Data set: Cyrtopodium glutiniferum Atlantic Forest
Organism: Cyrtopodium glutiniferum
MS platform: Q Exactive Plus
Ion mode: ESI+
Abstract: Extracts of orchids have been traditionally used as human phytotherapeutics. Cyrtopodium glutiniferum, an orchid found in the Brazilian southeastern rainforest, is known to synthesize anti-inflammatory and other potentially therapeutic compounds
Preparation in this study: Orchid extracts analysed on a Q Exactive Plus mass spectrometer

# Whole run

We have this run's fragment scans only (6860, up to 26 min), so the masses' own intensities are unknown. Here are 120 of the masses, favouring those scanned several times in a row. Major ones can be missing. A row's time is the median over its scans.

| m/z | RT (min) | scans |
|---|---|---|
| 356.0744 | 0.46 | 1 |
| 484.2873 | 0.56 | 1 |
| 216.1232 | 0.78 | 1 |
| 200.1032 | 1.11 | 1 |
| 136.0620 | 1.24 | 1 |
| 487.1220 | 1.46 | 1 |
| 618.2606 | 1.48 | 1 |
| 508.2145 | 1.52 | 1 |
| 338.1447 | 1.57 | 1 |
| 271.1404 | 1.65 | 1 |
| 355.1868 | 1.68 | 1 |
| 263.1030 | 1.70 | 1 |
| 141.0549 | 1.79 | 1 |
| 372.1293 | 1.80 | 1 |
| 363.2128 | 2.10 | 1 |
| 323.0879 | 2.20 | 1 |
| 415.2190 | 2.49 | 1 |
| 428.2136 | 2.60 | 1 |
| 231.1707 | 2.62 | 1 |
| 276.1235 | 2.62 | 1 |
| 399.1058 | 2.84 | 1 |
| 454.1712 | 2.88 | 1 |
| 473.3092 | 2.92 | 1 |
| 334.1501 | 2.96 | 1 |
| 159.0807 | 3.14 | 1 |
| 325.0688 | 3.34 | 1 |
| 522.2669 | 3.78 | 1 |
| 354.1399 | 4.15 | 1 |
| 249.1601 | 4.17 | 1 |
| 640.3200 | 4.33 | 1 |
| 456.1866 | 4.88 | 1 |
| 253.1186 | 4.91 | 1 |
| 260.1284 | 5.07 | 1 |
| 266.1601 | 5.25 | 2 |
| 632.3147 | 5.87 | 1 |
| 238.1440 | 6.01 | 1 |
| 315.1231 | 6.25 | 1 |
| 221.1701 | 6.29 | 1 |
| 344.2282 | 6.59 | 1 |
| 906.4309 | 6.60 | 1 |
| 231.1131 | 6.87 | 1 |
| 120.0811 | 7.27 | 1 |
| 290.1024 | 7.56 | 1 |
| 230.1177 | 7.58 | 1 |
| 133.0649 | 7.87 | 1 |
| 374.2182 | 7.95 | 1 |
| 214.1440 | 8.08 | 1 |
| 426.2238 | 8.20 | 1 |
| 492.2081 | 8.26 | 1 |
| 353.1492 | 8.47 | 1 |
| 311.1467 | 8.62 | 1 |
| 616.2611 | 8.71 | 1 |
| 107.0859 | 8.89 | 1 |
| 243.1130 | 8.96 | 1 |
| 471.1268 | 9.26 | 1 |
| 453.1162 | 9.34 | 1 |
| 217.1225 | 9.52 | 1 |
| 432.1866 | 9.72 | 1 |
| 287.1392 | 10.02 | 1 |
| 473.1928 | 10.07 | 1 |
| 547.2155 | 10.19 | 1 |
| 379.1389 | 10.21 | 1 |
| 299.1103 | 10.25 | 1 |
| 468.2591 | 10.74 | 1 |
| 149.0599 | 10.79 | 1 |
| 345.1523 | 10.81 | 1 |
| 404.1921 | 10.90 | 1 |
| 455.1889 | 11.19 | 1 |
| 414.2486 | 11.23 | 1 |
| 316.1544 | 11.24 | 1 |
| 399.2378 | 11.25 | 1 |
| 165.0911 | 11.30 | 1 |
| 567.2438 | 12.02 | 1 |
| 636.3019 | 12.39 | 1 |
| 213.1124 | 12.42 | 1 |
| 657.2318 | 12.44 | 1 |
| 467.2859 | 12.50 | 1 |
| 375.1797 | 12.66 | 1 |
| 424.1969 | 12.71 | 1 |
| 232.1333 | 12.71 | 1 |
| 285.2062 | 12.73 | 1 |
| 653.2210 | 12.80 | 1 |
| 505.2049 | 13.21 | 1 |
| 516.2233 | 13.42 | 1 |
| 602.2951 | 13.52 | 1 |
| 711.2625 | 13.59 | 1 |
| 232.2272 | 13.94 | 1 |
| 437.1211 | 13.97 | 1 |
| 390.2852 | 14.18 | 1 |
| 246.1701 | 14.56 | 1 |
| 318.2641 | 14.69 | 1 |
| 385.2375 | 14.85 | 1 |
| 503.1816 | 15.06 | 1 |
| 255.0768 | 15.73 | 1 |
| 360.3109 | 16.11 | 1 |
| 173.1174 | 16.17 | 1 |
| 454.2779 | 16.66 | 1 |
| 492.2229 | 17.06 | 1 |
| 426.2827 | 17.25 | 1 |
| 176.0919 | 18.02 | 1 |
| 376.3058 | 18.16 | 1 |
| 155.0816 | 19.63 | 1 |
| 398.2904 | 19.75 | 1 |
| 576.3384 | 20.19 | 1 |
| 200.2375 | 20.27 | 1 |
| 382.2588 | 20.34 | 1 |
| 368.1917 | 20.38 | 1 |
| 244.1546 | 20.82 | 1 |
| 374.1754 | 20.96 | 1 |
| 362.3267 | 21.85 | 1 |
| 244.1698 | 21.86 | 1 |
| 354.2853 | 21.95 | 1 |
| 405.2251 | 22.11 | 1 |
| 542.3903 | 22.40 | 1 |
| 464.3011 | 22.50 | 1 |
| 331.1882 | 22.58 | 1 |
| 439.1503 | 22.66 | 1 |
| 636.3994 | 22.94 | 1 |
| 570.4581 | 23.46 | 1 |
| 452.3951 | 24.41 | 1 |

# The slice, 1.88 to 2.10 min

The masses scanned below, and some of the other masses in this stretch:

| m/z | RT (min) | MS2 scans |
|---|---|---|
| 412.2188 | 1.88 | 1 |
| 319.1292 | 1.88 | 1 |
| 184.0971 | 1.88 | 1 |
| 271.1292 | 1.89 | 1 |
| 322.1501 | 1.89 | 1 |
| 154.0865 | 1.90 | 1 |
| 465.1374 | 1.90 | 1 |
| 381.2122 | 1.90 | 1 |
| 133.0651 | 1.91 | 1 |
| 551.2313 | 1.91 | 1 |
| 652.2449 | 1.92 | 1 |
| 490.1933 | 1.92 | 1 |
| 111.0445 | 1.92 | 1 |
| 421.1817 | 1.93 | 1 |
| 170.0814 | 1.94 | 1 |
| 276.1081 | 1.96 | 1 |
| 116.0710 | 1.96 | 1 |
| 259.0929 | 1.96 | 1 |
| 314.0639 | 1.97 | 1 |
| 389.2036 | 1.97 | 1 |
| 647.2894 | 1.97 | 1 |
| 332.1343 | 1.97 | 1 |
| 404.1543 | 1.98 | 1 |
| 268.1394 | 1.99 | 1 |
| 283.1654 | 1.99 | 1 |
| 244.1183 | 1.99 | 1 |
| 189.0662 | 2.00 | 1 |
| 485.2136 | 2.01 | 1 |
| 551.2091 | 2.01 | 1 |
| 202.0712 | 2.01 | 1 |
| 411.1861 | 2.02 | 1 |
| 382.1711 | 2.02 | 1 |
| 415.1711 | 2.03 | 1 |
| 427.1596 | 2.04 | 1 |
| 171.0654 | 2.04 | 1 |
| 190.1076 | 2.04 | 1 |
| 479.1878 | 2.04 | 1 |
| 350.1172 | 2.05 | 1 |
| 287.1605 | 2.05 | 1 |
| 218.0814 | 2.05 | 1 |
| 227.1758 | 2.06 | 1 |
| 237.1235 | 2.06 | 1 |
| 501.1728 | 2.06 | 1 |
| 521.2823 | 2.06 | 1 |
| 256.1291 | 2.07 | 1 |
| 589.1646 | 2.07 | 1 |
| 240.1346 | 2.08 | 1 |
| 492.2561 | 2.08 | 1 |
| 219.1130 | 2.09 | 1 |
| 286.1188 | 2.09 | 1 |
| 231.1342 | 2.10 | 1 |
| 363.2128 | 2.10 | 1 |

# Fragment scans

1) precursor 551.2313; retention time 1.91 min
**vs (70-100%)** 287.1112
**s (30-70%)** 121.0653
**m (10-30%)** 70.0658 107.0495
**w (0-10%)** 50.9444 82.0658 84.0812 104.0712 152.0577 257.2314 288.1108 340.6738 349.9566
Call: Small ions: 121.0653 C8H9O+, 107.0495 C7H7O+, 104.0712 C4H10NO2+, 84.0812 C5H10N+, 82.0658 C5H8N+, 70.0658 C4H8N+. No confident formula. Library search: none.

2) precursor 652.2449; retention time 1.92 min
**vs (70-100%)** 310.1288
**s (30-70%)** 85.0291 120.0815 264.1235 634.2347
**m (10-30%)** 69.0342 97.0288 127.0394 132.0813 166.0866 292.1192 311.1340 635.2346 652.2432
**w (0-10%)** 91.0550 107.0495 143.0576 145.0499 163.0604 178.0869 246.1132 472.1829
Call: C27H42NO17+; most likely C27H41NO17 as [M+H]+. No structure assigned.
Assigned peaks: m/z 69.0342 C4H5O+; m/z 85.0291 C4H5O2+; m/z 91.0550 C7H7+; m/z 97.0288 C5H5O2+; m/z 107.0495 C7H7O+; m/z 120.0815 C8H10N+; m/z 127.0394 C6H7O3+; m/z 132.0813 C9H10N+; m/z 145.0499 C6H9O4+; m/z 163.0604 C6H11O5+; m/z 166.0866 C9H12NO2+; m/z 178.0869 C10H12NO2+; m/z 246.1132 C14H16NO3+; m/z 264.1235 C14H18NO4+; m/z 292.1192 C15H18NO5+; m/z 310.1288 C15H20NO6+; m/z 472.1829 C21H30NO11+; m/z 652.2432 precursor

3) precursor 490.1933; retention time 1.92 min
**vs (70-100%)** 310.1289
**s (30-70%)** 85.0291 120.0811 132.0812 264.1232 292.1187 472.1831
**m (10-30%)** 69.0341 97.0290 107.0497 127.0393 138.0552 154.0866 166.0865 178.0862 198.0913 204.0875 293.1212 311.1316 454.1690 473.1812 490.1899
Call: C21H32NO12+; most likely C21H31NO12 as [M+H]+. No structure assigned.
Assigned peaks: m/z 69.0341 C4H5O+; m/z 85.0291 C4H5O2+; m/z 97.0290 C5H5O2+; m/z 107.0497 C7H7O+; m/z 120.0811 C8H10N+; m/z 127.0393 C6H7O3+; m/z 132.0812 C9H10N+; m/z 138.0552 C7H8NO2+; m/z 154.0866 C8H12NO2+; m/z 166.0865 C9H12NO2+; m/z 178.0862 C10H12NO2+; m/z 198.0913 C13H12NO+; m/z 204.0875 C8H14NO5+; m/z 264.1232 C14H18NO4+; m/z 292.1187 C15H18NO5+; m/z 310.1289 C15H20NO6+; m/z 472.1831 C21H30NO11+ (H2O lost); m/z 490.1899 precursor
Ranked candidates for C21H31NO12 [M+H]+: O=C(O)C(Cc1ccccc1)NCC1(O)OCC(O)C(OC2OC(CO)C(O)C(O)C2O)C1O (19%); O=C(O)C(Cc1ccccc1)NCC1(O)OC(CO)C(OC2OC(CO)C(O)C(O)C2O)C1O (in silico) (5%); not listed (76%)

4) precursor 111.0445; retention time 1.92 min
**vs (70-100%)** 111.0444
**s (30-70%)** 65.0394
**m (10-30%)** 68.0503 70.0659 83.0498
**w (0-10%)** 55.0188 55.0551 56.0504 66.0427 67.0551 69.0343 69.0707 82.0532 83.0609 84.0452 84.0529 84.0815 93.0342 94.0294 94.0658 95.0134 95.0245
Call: Neutral losses: H2O to 93.0342, CO to 83.0498, C2H2O to 69.0343, CH2O2 to 65.0394. Small ions: 95.0245 C4H3N2O+, 95.0134 C5H3O2+, 93.0342 C6H5O+, 83.0498 C5H7O+. No confident formula. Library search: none.

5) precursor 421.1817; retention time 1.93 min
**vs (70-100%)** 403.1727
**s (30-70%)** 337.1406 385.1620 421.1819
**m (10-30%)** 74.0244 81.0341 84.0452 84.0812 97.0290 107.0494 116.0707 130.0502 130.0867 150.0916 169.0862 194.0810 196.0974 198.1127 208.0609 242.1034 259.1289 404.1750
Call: Ion C17H29N2O10+; neutral C17H28N2O10, RDBE 5; structure open.
Assigned peaks: m/z 74.0244 C2H4NO2+; m/z 81.0341 C5H5O+; m/z 84.0452 C4H6NO+; m/z 84.0812 C5H10N+; m/z 97.0290 C5H5O2+; m/z 107.0494 C7H7O+; m/z 116.0707 C5H10NO2+; m/z 130.0502 C5H8NO3+; m/z 130.0867 C6H12NO2+; m/z 150.0916 C9H12NO+; m/z 169.0862 C9H13O3+; m/z 194.0810 C10H12NO3+; m/z 196.0974 C10H14NO3+; m/z 198.1127 C10H16NO3+; m/z 208.0609 C10H10NO4+; m/z 242.1034 C11H16NO5+; m/z 337.1406 C16H21N2O6+; m/z 385.1620 C17H25N2O8+ (2 H2O lost); m/z 403.1727 C17H27N2O9+ (H2O lost); m/z 421.1819 precursor

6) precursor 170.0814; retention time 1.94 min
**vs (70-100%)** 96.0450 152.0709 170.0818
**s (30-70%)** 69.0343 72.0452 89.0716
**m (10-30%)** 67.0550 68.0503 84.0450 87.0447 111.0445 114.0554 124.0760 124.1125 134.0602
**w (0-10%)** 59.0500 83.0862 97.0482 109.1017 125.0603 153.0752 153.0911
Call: Ion formula C8H12NO3+; adduct and structure open.
Assigned peaks: m/z 59.0500 C3H7O+; m/z 67.0550 C5H7+; m/z 68.0503 C4H6N+; m/z 69.0343 C4H5O+; m/z 72.0452 C3H6NO+ (C5H6O2 lost); m/z 83.0862 C6H11+ (C2HNO3 lost); m/z 84.0450 C4H6NO+ (C4H6O2 lost); m/z 87.0447 C4H7O2+ (C4H5NO lost); m/z 96.0450 C5H6NO+ (C3H6O2 lost); m/z 111.0445 C6H7O2+ (C2H5NO lost); m/z 114.0554 C5H8NO2+ (C3H4O lost); m/z 124.0760 C7H10NO+ (CH2O2 lost); m/z 125.0603 C7H9O2+ (CH3NO lost); m/z 134.0602 C8H8NO+ (2 H2O lost); m/z 152.0709 C8H10NO2+ (H2O lost); m/z 170.0818 precursor

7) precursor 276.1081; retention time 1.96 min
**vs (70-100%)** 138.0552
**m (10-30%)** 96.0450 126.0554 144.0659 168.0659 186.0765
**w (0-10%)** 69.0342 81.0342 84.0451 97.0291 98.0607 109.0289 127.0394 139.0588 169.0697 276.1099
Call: Ion formula C11H18NO7+; adduct and structure open.
Assigned peaks: m/z 84.0451 C4H6NO+; m/z 96.0450 C5H6NO+; m/z 97.0291 C5H5O2+; m/z 98.0607 C5H8NO+; m/z 109.0289 C6H5O2+; m/z 126.0554 C6H8NO2+; m/z 138.0552 C7H8NO2+; m/z 144.0659 C6H10NO3+; m/z 168.0659 C8H10NO3+; m/z 186.0765 C8H12NO4+ (C3H6O3 lost); m/z 276.1099 precursor

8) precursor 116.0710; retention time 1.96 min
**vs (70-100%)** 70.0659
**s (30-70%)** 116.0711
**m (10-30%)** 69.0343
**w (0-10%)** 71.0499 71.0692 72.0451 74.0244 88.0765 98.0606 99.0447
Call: Ion formula C5H10NO2+; adduct and structure open. Class: Carboxylic acids and derivatives. May be an in-source fragment.
Assigned peaks: m/z 69.0343 C4H5O+ (CH5NO lost); m/z 70.0659 C4H8N+ (CH2O2 lost); m/z 71.0499 C4H7O+ (CH3NO lost); m/z 98.0606 C5H8NO+ (H2O lost); m/z 116.0711 precursor

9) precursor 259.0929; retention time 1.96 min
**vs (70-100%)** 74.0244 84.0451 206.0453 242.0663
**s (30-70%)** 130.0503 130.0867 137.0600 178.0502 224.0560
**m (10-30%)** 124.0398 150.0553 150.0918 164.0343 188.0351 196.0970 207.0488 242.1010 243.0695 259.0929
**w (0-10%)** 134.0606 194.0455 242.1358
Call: Ion formula C10H15N2O6+; adduct and structure open.
Assigned peaks: m/z 74.0244 C2H4NO2+; m/z 84.0451 C4H6NO+; m/z 124.0398 C6H6NO2+; m/z 130.0503 C5H8NO3+; m/z 130.0867 C6H12NO2+; m/z 134.0606 C8H8NO+; m/z 137.0600 C8H9O2+; m/z 150.0553 C8H8NO2+; m/z 150.0918 C9H12NO+; m/z 164.0343 C8H6NO3+; m/z 178.0502 C9H8NO3+; m/z 188.0351 C10H6NO3+; m/z 194.0455 C9H8NO4+; m/z 206.0453 C10H8NO4+ (2 H2O + NH3 lost); m/z 224.0560 C10H10NO5+ (H2O + NH3 lost); m/z 242.0663 C10H12NO6+ (NH3 lost); m/z 259.0929 precursor

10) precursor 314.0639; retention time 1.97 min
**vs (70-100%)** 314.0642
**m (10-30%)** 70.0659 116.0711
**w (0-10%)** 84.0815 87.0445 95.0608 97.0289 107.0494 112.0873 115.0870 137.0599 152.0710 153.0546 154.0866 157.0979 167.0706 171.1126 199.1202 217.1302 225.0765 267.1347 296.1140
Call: Ion formula C11H17KNO7+; adduct and structure open. Another ion of the same compound would help confirm this.
Assigned peaks: m/z 70.0659 C4H8N+; m/z 84.0815 C5H10N+; m/z 87.0445 C4H7O2+; m/z 97.0289 C5H5O2+; m/z 107.0494 C7H7O+; m/z 116.0711 C5H10NO2+; m/z 137.0599 C8H9O2+; m/z 152.0710 C8H10NO2+; m/z 153.0546 C8H9O3+; m/z 154.0866 C8H12NO2+; m/z 167.0706 C9H11O3+; m/z 225.0765 C11H13O5+; m/z 314.0642 precursor

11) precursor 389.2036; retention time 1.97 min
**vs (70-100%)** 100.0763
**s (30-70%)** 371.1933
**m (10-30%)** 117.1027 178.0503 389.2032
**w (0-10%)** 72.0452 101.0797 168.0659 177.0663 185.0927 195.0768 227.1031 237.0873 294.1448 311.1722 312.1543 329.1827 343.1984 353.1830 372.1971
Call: C16H29N4O7+; most likely C16H28N4O7 as [M+H]+. No structure assigned.
Assigned peaks: m/z 100.0763 C5H10NO+; m/z 117.1027 C5H13N2O+; m/z 168.0659 C8H10NO3+; m/z 177.0663 C9H9N2O2+; m/z 178.0503 C9H8NO3+; m/z 195.0768 C9H11N2O3+; m/z 227.1031 C10H15N2O4+; m/z 311.1722 C14H23N4O4+ (C2H6O3 lost); m/z 343.1984 C15H27N4O5+ (CH2O2 lost); m/z 371.1933 C16H27N4O6+ (H2O lost); m/z 389.2032 precursor
Ranked candidates for C16H28N4O7 [M+H]+: CC(=O)NCCCNC(=O)CC(O)(CC(=O)NCCCNC(C)=O)C(=O)O (in silico) (21%); not listed (79%)

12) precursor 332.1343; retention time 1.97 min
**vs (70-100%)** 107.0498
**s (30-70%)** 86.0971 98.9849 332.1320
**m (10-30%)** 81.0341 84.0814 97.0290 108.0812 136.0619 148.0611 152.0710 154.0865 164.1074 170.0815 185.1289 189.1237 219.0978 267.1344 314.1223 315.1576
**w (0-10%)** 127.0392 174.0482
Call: Neutral losses: C6H10O5 to 170.0815, C6H12O6 to 152.0710. Small ions: 170.0815 C8H12NO3+, 164.1074 C10H14NO+, 154.0865 C8H12NO2+, 152.0710 C8H10NO2+, 148.0611 C5H10NO4+, 136.0619 C5H6N5+, 127.0392 C6H7O3+, 108.0812 C7H10N+, 107.0498 C7H7O+, 97.0290 C5H5O2+, 86.0971 C5H12N+, 84.0814 C5H10N+, 81.0341 C5H5O+. No confident formula. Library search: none.

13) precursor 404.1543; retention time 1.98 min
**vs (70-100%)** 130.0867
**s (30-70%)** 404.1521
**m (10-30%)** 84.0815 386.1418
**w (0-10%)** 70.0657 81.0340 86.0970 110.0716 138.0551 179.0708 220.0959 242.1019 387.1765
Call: Small ions: 130.0867 C6H12NO2+, 110.0716 C5H8N3+, 84.0815 C5H10N+, 70.0657 C4H8N+. Tentative formulas, best first: C16H23N5NaO6+ 0.28. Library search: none.

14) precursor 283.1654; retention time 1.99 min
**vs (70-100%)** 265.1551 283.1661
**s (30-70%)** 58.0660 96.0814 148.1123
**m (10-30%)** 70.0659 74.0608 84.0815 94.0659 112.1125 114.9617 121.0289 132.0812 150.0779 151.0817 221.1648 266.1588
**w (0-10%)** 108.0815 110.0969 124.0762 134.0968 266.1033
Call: Ion formula probably C14H23N2O4+.
Assigned peaks: m/z 58.0660 C3H8N+; m/z 70.0659 C4H8N+; m/z 74.0608 C3H8NO+; m/z 84.0815 C5H10N+; m/z 94.0659 C6H8N+; m/z 96.0814 C6H10N+; m/z 108.0815 C7H10N+; m/z 110.0969 C7H12N+; m/z 112.1125 C7H14N+; m/z 121.0289 C7H5O2+; m/z 124.0762 C7H10NO+; m/z 132.0812 C9H10N+; m/z 134.0968 C9H12N+; m/z 148.1123 C10H14N+; m/z 221.1648 C13H21N2O+ (CH2O3 lost); m/z 265.1551 C14H21N2O3+ (H2O lost); m/z 283.1661 precursor

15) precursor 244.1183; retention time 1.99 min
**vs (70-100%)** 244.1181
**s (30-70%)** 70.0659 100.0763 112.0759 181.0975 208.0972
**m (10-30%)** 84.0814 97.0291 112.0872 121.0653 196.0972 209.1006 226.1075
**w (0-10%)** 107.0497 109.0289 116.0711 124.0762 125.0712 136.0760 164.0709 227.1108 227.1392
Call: Ion formula C11H18NO5+; adduct and structure open.
Assigned peaks: m/z 70.0659 C4H8N+; m/z 84.0814 C5H10N+; m/z 97.0291 C5H5O2+; m/z 100.0763 C5H10NO+; m/z 107.0497 C7H7O+; m/z 109.0289 C6H5O2+; m/z 112.0759 C6H10NO+; m/z 116.0711 C5H10NO2+; m/z 121.0653 C8H9O+; m/z 124.0762 C7H10NO+; m/z 136.0760 C8H10NO+; m/z 164.0709 C9H10NO2+; m/z 196.0972 C10H14NO3+ (CH4O2 lost); m/z 208.0972 C11H14NO3+ (2 H2O lost); m/z 226.1075 C11H16NO4+ (H2O lost); m/z 244.1181 precursor

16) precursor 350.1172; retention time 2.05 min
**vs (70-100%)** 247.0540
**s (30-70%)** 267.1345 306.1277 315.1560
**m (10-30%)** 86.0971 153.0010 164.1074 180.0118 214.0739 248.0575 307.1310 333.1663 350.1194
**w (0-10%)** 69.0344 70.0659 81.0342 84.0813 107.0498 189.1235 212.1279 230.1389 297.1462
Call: Ion formula probably C16H20N3O4S+.
Assigned peaks: m/z 69.0344 C4H5O+; m/z 70.0659 C4H8N+; m/z 81.0342 C5H5O+; m/z 84.0813 C5H10N+; m/z 86.0971 C5H12N+; m/z 107.0498 C7H7O+; m/z 153.0010 C7H5O2S+; m/z 164.1074 C10H14NO+; m/z 180.0118 C8H6NO2S+; m/z 214.0739 C12H10N2O2+•; m/z 247.0540 C12H11N2O2S+; m/z 306.1277 C15H20N3O2S+ (CO2 lost); m/z 350.1194 precursor

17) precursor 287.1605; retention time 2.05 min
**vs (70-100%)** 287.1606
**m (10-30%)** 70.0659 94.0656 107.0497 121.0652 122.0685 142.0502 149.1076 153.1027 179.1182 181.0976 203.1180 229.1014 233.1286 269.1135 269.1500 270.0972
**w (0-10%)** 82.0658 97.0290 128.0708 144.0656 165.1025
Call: Neutral losses: H2O to 269.1500, 3 H2O to 233.1286. Small ions: 165.1025 C9H13N2O+, 153.1027 C8H13N2O+, 149.1076 C9H13N2+, 142.0502 C6H8NO3+, 128.0708 C6H10NO2+, 121.0652 C8H9O+, 107.0497 C7H7O+, 97.0290 C5H5O2+, 94.0656 C6H8N+, 82.0658 C5H8N+, 70.0659 C4H8N+. No confident formula. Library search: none.

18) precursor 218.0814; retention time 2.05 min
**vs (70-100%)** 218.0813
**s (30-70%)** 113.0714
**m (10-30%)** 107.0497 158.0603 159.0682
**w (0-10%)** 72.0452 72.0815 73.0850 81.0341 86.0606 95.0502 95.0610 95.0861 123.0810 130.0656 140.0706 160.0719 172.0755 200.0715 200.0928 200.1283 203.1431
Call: Ion formula C12H12NO3+; adduct and structure open.
Assigned peaks: m/z 72.0452 C3H6NO+; m/z 81.0341 C5H5O+; m/z 86.0606 C4H8NO+; m/z 95.0502 C6H7O+; m/z 107.0497 C7H7O+; m/z 130.0656 C9H8N+ (C3H4O3 lost); m/z 158.0603 C10H8NO+ (C2H4O2 lost); m/z 159.0682 C10H9NO+•; m/z 172.0755 C11H10NO+ (CH2O2 lost); m/z 200.0715 C12H10NO2+ (H2O lost); m/z 218.0813 precursor

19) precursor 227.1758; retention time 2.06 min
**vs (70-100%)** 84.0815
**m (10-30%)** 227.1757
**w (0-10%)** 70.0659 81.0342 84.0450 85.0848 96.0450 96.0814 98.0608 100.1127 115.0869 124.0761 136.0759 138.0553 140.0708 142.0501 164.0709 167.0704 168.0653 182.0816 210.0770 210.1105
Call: C12H23N2O2+; most likely C12H22N2O2 as [M+H]+. No structure assigned.
Assigned peaks: m/z 70.0659 C4H8N+; m/z 84.0815 C5H10N+; m/z 96.0814 C6H10N+; m/z 100.1127 C6H14N+; m/z 124.0761 C7H10NO+; m/z 227.1757 precursor

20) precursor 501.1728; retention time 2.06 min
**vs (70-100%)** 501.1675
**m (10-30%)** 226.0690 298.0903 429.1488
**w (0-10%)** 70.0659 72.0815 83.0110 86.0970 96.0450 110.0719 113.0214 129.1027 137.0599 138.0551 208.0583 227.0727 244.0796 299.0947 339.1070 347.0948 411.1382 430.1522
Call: Small ions: 138.0551 C7H8NO2+, 110.0719 C5H8N3+, 96.0450 C5H6NO+, 86.0970 C5H12N+, 72.0815 C4H10N+, 70.0659 C4H8N+. No confident formula. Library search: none.

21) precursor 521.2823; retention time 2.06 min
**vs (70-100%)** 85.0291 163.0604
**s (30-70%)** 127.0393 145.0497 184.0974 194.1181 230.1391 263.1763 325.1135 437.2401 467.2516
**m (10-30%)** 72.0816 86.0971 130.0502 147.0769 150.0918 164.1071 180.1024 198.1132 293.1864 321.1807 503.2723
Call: Ion formula probably C22H41N4O10+.
Assigned peaks: m/z 72.0816 C4H10N+; m/z 85.0291 C4H5O2+; m/z 86.0971 C5H12N+; m/z 127.0393 C6H7O3+; m/z 130.0502 C5H8NO3+; m/z 145.0497 C6H9O4+; m/z 147.0769 C5H11N2O3+; m/z 150.0918 C9H12NO+; m/z 163.0604 C6H11O5+; m/z 164.1071 C10H14NO+; m/z 180.1024 C10H14NO2+; m/z 184.0974 C9H14NO3+; m/z 194.1181 C11H16NO2+; m/z 198.1132 C10H16NO3+; m/z 230.1391 C11H20NO4+; m/z 263.1763 C15H23N2O2+; m/z 293.1864 C16H25N2O3+; m/z 325.1135 C12H21O10+; m/z 467.2516 C22H35N4O7+ (3 H2O lost); m/z 503.2723 C22H39N4O9+ (H2O lost)

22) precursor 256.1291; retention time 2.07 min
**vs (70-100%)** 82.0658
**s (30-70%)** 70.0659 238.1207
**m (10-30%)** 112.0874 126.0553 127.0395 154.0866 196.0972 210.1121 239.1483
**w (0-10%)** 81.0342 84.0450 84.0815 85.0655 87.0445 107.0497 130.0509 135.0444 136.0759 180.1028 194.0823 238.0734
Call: Ion formula probably C11H18N3O4+. A better scan would help confirm this.
Assigned peaks: m/z 70.0659 C4H8N+; m/z 81.0342 C5H5O+; m/z 82.0658 C5H8N+; m/z 84.0450 C4H6NO+; m/z 84.0815 C5H10N+; m/z 85.0655 C5H9O+; m/z 87.0445 C4H7O2+; m/z 107.0497 C7H7O+; m/z 112.0874 C5H10N3+; m/z 126.0553 C6H8NO2+; m/z 127.0395 C6H7O3+; m/z 130.0509 C5H8NO3+; m/z 135.0444 C8H7O2+; m/z 136.0759 C8H10NO+; m/z 154.0866 C8H12NO2+; m/z 180.1028 C10H14NO2+ (CH4N2O2 lost); m/z 194.0823 C10H12NO3+ (CH6N2O lost); m/z 196.0972 C10H14NO3+ (CH4N2O lost)

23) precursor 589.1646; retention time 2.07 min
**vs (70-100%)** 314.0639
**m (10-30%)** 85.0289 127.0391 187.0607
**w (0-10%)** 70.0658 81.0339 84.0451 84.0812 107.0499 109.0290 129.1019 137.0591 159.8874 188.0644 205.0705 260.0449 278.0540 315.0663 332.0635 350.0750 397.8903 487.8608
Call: Ion formula probably C22H34KN2O14+. Another ion of the same compound would help confirm this.
Assigned peaks: m/z 70.0658 C4H8N+; m/z 81.0339 C5H5O+; m/z 84.0451 C4H6NO+; m/z 84.0812 C5H10N+; m/z 85.0289 C4H5O2+; m/z 107.0499 C7H7O+; m/z 109.0290 C6H5O2+; m/z 127.0391 C6H7O3+; m/z 129.1019 C6H13N2O+; m/z 187.0607 C8H11O5+; m/z 314.0639 C13H14O9+•; m/z 332.0635 C12H14NO10+

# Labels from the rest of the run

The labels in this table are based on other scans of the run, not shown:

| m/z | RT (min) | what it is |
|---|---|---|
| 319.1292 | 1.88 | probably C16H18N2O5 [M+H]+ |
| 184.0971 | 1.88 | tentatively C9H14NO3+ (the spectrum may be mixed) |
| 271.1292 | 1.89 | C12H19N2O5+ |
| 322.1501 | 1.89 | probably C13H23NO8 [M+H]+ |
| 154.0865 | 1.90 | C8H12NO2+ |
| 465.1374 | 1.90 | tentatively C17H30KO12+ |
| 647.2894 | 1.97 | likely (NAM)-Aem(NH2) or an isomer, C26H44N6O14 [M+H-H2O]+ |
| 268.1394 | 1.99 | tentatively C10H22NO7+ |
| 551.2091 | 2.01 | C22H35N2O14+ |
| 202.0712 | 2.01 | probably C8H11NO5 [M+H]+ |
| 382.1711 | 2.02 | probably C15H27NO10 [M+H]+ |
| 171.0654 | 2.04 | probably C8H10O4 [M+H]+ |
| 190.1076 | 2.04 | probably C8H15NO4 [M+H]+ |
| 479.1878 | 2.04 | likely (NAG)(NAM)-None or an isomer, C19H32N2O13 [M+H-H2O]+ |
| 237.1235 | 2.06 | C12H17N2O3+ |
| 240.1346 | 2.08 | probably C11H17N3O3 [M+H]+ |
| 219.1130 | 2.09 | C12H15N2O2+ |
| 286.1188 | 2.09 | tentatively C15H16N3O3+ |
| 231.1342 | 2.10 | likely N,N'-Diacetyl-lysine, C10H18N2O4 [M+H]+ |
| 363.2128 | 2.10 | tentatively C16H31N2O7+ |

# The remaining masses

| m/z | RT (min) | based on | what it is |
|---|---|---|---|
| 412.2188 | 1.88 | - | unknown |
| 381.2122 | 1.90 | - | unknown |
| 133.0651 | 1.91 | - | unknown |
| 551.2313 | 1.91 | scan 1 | unknown |
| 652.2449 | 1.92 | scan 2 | probably C27H41NO17 [M+H]+ |
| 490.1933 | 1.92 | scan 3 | probably C21H31NO12 [M+H]+ |
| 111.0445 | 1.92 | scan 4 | unknown |
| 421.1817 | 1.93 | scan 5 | C17H29N2O10+ |
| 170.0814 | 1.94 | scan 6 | C8H12NO3+ |
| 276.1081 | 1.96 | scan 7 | C11H18NO7+ |
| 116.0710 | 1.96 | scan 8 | C5H10NO2+ |
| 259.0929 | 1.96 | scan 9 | C10H15N2O6+ |
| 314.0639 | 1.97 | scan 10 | probably C11H17KNO7+ |
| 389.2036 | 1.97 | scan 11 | probably C16H28N4O7 [M+H]+ |
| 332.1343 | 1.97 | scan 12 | unknown |
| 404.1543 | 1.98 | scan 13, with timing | probably [M+Na]+ of the molecule that gives 382.1711 (C15H27NO10) |
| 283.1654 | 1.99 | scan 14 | tentatively C14H23N2O4+ |
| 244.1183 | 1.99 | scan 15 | C11H18NO5+ |
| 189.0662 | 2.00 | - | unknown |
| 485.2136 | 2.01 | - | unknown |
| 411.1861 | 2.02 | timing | probably [M+Na]+ of the molecule that gives 389.2036 (C16H28N4O7) |
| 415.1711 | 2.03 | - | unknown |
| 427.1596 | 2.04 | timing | probably [M+K]+ of the molecule that gives 389.2036 (C16H28N4O7) |
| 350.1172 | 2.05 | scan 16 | tentatively C16H20N3O4S+ |
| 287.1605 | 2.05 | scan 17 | unknown |
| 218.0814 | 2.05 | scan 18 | C12H12NO3+ |
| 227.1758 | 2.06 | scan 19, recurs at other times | probably C12H22N2O2 [M+H]+ (perhaps background, or a peak's tail) |
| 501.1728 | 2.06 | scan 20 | unknown |
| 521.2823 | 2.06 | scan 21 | tentatively C22H41N4O10+ |
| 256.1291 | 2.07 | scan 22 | tentatively C11H18N3O4+ |
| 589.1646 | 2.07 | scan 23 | tentatively C22H34KN2O14+ |
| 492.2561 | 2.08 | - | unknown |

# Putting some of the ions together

- At 1.97 min, 3 masses probably come from one molecule, C16H28N4O7: 389.2036 [M+H]+, 411.1861 [M+Na]+ and 427.1596 [M+K]+.
- At 2.02 min, 2 masses probably come from one molecule, C15H27NO10: 382.1711 [M+H]+ and 404.1543 [M+Na]+.